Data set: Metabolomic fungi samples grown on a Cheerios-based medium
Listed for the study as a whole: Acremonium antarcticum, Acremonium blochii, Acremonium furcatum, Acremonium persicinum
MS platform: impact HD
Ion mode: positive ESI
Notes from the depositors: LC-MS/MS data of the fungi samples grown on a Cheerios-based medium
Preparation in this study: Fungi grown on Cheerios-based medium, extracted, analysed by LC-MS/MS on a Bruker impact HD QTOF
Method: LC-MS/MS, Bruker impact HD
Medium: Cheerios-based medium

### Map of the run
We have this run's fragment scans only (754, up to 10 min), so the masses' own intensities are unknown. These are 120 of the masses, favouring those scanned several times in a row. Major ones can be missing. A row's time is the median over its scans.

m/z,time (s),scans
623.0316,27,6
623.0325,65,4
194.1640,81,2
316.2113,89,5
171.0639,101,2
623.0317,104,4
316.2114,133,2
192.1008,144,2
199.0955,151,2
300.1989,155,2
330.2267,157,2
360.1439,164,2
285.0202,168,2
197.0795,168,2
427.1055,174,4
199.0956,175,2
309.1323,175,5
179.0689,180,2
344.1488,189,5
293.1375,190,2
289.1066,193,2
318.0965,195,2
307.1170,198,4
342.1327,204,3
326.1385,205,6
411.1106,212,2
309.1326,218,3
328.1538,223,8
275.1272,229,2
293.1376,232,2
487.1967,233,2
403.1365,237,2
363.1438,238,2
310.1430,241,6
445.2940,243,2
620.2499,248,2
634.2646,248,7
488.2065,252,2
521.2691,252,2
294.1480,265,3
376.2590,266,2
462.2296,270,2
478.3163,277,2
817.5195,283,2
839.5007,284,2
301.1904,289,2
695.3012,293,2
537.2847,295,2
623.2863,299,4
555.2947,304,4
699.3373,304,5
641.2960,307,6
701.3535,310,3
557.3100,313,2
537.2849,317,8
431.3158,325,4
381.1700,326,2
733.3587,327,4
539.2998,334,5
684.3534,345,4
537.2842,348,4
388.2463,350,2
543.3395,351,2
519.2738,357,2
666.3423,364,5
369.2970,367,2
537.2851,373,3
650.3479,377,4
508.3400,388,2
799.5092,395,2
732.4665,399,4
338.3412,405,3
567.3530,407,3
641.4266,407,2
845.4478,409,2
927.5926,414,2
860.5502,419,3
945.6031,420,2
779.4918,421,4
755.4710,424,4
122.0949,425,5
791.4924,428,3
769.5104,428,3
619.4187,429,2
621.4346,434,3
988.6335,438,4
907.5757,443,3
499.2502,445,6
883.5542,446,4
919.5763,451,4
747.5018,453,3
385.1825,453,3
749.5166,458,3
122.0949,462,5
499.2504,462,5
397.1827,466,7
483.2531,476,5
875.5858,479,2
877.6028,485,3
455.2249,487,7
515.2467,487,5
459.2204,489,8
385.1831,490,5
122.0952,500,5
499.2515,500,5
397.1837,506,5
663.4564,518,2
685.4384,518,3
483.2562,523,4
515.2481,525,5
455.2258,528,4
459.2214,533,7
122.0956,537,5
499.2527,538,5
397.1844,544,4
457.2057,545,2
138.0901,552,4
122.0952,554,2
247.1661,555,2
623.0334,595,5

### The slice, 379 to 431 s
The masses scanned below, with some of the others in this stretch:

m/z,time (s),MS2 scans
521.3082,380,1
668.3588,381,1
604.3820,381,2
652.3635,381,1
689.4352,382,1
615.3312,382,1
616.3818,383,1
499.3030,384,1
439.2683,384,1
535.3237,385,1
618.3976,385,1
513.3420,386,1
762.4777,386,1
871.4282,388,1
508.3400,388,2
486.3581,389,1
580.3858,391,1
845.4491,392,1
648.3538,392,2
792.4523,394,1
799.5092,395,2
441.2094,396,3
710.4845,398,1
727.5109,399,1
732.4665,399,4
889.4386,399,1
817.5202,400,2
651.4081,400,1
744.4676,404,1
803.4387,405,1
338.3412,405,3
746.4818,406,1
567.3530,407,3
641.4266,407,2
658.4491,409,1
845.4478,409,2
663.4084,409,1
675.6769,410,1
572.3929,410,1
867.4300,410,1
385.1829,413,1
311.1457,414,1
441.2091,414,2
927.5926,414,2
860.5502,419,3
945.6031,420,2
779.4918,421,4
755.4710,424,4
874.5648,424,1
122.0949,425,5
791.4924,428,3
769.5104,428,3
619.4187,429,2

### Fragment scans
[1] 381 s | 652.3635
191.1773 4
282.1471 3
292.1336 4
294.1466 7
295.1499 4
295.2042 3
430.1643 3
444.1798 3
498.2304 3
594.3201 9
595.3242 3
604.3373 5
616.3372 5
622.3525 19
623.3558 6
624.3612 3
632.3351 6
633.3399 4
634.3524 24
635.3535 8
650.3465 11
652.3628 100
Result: Precursor loses 2 H2O to 616.3372.

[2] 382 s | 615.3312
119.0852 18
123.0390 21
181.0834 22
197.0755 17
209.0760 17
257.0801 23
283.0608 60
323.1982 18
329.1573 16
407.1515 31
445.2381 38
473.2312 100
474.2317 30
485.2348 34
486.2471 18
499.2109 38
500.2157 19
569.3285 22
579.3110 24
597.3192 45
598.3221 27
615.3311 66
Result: Precursor loses H2O to 597.3192. By mass alone: 119.0852 C9H11+.

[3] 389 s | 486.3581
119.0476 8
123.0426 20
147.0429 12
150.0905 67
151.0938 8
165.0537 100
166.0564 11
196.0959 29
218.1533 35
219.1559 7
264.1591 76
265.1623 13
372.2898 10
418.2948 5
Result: [M+H]+ of C30H47NO4, probably Melearoride A, CCCCCC1CCC(C)CCCCC(=O)N(C)C(Cc2ccc(OCC=C(C)C)cc2)C(=O)O1.
Ranked candidates for C30H47NO4 [M+H]+:
- Melearoride A, CCCCCC1CCC(C)CCCCC(=O)N(C)C(Cc2ccc(OCC=C(C)C)cc2)C(=O)O1 74%
- none of these 26%
Annotated peaks:
- 218.1533 C14H20NO+
- 196.0959 C10H14NO3+
- 165.0537 C9H9O3+
- 150.0905 C9H12NO+
- 147.0429 C9H7O2+
- 119.0476 C8H7O+

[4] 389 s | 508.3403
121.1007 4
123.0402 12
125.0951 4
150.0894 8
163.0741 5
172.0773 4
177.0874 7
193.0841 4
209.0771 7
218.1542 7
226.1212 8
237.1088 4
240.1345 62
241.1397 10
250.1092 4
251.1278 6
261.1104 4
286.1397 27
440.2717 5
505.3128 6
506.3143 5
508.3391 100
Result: Comes out with scan 3, and together they fit one molecule, C30H47NO4, as [M+H]+ there and [M+Na]+ here. Going by this scan only: By mass alone: 125.0951 C8H13O+, 121.1007 C9H13+.

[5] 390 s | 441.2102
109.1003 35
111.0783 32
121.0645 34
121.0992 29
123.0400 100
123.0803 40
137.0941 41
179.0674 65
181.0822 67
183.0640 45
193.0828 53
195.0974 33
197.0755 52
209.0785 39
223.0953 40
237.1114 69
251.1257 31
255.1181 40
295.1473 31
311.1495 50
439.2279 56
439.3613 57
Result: Ion C20H34NaO9+, likely [M+Na]+ of C20H34O9; structure open. A better scan would help confirm this.
Annotated peaks:
- 255.1181 C11H20NaO5+
- 251.1257 C14H19O4+
- 237.1114 C13H17O4+
- 223.0953 C12H15O4+
- 209.0785 C11H13O4+
- 195.0974 C9H16NaO3+
- 193.0828 C9H14NaO3+
- 183.0640 C9H11O4+
- 181.0822 C8H14NaO3+
- 179.0674 C8H12NaO3+
- 137.0941 C9H13O+
- 123.0803 C8H11O+
- 121.0645 C8H9O+
- 109.1003 C8H13+

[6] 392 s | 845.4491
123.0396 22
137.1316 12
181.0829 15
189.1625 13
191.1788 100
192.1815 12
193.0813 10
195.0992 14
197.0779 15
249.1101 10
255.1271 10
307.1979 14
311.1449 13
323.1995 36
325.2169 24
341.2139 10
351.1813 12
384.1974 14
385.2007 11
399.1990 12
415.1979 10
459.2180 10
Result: By mass alone: 137.1316 C10H17+.

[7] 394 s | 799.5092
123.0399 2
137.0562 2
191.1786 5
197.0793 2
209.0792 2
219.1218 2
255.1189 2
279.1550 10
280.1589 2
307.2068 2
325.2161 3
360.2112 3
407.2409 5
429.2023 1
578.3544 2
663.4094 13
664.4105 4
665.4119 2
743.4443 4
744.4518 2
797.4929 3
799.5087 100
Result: Precursor loses C4H8 to 743.4443.

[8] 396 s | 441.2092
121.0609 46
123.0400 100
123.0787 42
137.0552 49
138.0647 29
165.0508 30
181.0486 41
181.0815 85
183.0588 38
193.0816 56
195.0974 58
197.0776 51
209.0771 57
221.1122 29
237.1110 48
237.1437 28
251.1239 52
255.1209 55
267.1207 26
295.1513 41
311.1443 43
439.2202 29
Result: Ion C20H34NaO9+, likely [M+Na]+ of C20H34O9; structure open. A better scan would help confirm this.
Annotated peaks:
- 311.1443 C14H24NaO6+
- 295.1513 C16H23O5+
- 267.1207 C14H19O5+
- 255.1209 C13H19O5+
- 251.1239 C12H20NaO4+
- 237.1437 C12H22NaO3+
- 237.1110 C13H17O4+
- 221.1122 C11H18NaO3+
- 209.0771 C9H14NaO4+
- 197.0776 C8H14NaO4+
- 195.0974 C9H16NaO3+
- 193.0816 C9H14NaO3+
- 181.0815 C8H14NaO3+
- 181.0486 C9H9O4+
- 165.0508 C7H10NaO3+
- 123.0787 C8H11O+
- 121.0609 C6H10NaO+

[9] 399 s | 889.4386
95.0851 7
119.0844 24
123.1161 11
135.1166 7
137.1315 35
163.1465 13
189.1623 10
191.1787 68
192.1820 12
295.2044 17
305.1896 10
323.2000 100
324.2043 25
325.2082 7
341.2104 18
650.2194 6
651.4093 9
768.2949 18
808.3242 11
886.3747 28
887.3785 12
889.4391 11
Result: By mass alone: 163.1465 C12H19+, 137.1315 C10H17+, 135.1166 C10H15+, 123.1161 C9H15+, 119.0844 C9H11+, 95.0851 C7H11+.

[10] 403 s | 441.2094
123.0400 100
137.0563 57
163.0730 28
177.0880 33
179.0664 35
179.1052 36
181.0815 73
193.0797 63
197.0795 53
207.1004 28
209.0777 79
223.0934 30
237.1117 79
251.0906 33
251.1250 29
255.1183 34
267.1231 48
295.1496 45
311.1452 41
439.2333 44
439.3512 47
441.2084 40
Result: Ion C20H34NaO9+, likely [M+Na]+ of C20H34O9; structure open. A better scan would help confirm this.
Annotated peaks:
- 441.2084 C20H34NaO9+ precursor
- 295.1496 C14H24NaO5+
- 255.1183 C11H20NaO5+
- 251.1250 C14H19O4+
- 223.0934 C10H16NaO4+
- 209.0777 C9H14NaO4+
- 207.1004 C12H15O3+
- 197.0795 C10H13O4+
- 181.0815 C8H14NaO3+
- 179.1052 C11H15O2+
- 179.0664 C8H12NaO3+
- 177.0880 C9H14NaO2+
- 137.0563 C6H10NaO2+

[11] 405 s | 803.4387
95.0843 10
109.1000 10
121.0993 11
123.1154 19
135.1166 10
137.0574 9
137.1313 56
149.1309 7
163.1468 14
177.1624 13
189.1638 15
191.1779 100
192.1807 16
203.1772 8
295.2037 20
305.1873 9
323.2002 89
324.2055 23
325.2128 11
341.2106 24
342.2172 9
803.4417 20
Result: By mass alone: 163.1468 C12H19+, 149.1309 C11H17+, 137.1313 C10H17+, 135.1166 C10H15+, 123.1154 C9H15+, 109.1000 C8H13+, 95.0843 C7H11+.

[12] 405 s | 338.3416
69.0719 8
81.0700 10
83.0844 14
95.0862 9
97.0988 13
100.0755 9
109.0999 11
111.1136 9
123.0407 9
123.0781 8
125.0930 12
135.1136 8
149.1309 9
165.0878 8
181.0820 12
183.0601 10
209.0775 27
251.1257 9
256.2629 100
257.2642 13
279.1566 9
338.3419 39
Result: Tentative composition C22H44NO+.

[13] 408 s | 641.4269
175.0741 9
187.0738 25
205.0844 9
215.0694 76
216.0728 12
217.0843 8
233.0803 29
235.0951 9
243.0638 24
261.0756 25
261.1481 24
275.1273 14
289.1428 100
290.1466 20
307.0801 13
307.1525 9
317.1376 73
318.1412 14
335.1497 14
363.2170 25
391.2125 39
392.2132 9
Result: Tentative composition C35H61O10+. Another ion of the same compound would help confirm this.

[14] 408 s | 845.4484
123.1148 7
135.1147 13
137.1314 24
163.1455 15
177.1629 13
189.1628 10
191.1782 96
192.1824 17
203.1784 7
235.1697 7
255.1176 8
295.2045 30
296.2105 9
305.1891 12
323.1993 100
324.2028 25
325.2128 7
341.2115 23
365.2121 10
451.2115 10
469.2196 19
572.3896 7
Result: By mass alone: 137.1314 C10H17+.

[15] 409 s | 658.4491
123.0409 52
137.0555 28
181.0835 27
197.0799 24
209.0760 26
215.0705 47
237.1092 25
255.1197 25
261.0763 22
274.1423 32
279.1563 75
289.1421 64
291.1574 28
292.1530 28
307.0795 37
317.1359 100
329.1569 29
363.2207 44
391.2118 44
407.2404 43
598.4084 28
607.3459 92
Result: Tentative composition C35H64NO10+. Another ion of the same compound would help confirm this.
Annotated peaks:
- 329.1569 C16H25O7+
- 317.1359 C18H21O5+
- 307.0795 C15H15O7+
- 292.1530 C16H22NO4+
- 291.1574 C17H23O4+
- 289.1421 C17H21O4+
- 279.1563 C16H23O4+
- 274.1423 C16H20NO3+
- 261.0763 C17H11NO2+•
- 255.1197 C13H19O5+
- 237.1092 C13H17O4+
- 215.0705 C16H9N+•
- 197.0799 C10H13O4+

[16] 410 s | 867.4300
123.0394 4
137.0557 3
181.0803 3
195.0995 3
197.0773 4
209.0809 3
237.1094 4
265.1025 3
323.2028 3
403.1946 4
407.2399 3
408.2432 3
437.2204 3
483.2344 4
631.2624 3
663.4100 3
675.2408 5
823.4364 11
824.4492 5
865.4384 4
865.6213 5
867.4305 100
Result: Precursor loses CO2 to 823.4364.

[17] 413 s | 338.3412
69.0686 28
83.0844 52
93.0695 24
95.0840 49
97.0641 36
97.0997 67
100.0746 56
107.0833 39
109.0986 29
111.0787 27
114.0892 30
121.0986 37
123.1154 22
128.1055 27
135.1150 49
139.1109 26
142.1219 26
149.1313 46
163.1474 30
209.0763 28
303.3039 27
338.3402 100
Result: Ion C22H44NO+, likely [M+H]+ of C22H43NO; structure open. Likely class: Fatty Acyls.
Annotated peaks:
- 338.3402 C22H44NO+ precursor
- 303.3039 C22H39+ (loss of H2O + NH3)
- 163.1474 C12H19+
- 149.1313 C11H17+
- 142.1219 C8H16NO+
- 139.1109 C9H15O+
- 135.1150 C10H15+
- 128.1055 C7H14NO+
- 123.1154 C9H15+
- 111.0787 C7H11O+
- 100.0746 C5H10NO+
- 97.0997 C7H13+
- 97.0641 C6H9O+
- 95.0840 C7H11+
- 93.0695 C7H9+
- 83.0844 C6H11+
- 69.0686 C5H9+

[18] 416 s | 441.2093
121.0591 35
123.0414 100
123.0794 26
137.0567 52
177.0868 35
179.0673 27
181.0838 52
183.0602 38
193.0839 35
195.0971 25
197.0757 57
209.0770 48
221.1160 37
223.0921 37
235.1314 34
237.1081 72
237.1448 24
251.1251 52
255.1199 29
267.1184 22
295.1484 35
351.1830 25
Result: Ion C20H34NaO9+, likely [M+Na]+ of C20H34O9; structure open. A better scan would help confirm this.
Annotated peaks:
- 295.1484 C14H24NaO5+
- 267.1184 C12H20NaO5+
- 255.1199 C13H19O5+
- 251.1251 C14H19O4+
- 237.1448 C12H22NaO3+
- 237.1081 C11H18NaO4+
- 235.1314 C14H19O3+
- 223.0921 C10H16NaO4+
- 221.1160 C13H17O3+
- 209.0770 C9H14NaO4+
- 195.0971 C9H16NaO3+
- 193.0839 C11H13O3+
- 181.0838 C10H13O3+
- 179.0673 C8H12NaO3+
- 177.0868 C9H14NaO2+
- 137.0567 C6H10NaO2+
- 123.0794 C8H11O+

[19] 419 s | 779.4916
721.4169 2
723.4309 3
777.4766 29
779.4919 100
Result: Tentative composition C43H71O12+. Another ion of the same compound would help confirm this.

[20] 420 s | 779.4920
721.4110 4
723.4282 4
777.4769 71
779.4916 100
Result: Tentative composition C43H71O12+. Another ion of the same compound would help confirm this.

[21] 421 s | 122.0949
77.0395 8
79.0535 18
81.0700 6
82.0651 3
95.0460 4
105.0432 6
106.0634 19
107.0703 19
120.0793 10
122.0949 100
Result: By mass alone: 120.0793 C8H10N+, 107.0703 C4H11O3+, 82.0651 C5H8N+, 81.0700 C6H9+, 79.0535 C6H7+.

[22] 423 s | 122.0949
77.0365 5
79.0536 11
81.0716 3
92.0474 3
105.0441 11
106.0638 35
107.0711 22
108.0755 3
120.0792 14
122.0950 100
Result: Precursor loses C2H7N to 77.0365. By mass alone: 120.0792 C8H10N+, 106.0638 C7H8N+, 79.0536 C6H7+.

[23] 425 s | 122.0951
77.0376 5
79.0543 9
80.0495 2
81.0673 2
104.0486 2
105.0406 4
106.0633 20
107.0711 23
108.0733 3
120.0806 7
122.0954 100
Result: Precursor loses C2H7N to 77.0376. By mass alone: 120.0806 C8H10N+, 80.0495 C5H6N+, 79.0543 C6H7+, 77.0376 C6H5+.

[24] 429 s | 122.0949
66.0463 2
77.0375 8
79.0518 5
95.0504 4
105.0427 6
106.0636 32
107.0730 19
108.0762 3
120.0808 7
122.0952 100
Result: Ion C8H12N+, likely [M+H]+ of C8H11N; structure open.
Ranked candidates for C8H11N [M+H]+:
- 2,4,6-Trimethylpyridine, Cc1cc(C)nc(C)c1 21%
- 3,5-Xylidine, Cc1cc(C)cc(N)c1 4%
- 2,3-Xylidine, Cc1cccc(N)c1C 3%
- 2,4-Dimethylaniline, Cc1ccc(N)c(C)c1 3%
- none of these 69%
Annotated peaks:
- 122.0952 C8H12N+ precursor
- 107.0730 C7H9N+•
- 106.0636 C7H8N+ (loss of CH4)
- 77.0375 C6H5+ (loss of C2H7N)

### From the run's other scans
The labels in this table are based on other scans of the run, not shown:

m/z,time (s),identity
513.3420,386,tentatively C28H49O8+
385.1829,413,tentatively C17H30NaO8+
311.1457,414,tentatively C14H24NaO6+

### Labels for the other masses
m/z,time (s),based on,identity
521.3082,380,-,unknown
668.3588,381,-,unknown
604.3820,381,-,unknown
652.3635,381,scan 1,unknown
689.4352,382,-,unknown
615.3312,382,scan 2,unknown
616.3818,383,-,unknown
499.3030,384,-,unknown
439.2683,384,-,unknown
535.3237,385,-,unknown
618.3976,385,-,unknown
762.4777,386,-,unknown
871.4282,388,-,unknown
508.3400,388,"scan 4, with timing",probably [M+Na]+ of the molecule that gives 486.3581 (likely Melearoride A)
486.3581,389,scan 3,"likely Melearoride A, C30H47NO4 [M+H]+"
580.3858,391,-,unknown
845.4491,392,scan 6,unknown
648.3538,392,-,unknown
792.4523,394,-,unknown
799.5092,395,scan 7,unknown
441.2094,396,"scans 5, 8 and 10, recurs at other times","probably C20H34O9 [M+Na]+ (perhaps background, or a peak's tail)"
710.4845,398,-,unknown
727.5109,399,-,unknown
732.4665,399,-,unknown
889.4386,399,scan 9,unknown
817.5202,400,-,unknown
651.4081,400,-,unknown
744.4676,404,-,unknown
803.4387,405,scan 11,unknown
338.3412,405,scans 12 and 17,probably C22H43NO [M+H]+
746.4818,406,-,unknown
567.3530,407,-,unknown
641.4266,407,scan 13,tentatively C35H61O10+
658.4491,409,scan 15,tentatively C35H64NO10+
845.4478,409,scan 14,unknown
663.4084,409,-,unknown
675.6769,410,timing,probably [2M+H]+ of the molecule that gives 338.3412 (C22H43NO)
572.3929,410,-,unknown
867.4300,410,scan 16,unknown
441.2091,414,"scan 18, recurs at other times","probably C20H34O9 [M+Na]+ (perhaps background, or a peak's tail)"
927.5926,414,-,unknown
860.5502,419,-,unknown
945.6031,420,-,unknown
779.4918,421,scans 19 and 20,tentatively C43H71O12+
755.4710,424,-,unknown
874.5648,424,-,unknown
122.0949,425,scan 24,probably C8H11N [M+H]+
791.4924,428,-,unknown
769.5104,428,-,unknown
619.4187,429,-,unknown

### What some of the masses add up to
- At 389 s, 2 masses probably come from one molecule, likely Melearoride A (C30H47NO4): 486.3581 [M+H]+ and 508.3400 [M+Na]+.
- At 405 s, 2 masses probably come from one molecule, C22H43NO: 338.3412 [M+H]+ and 675.6769 [2M+H]+.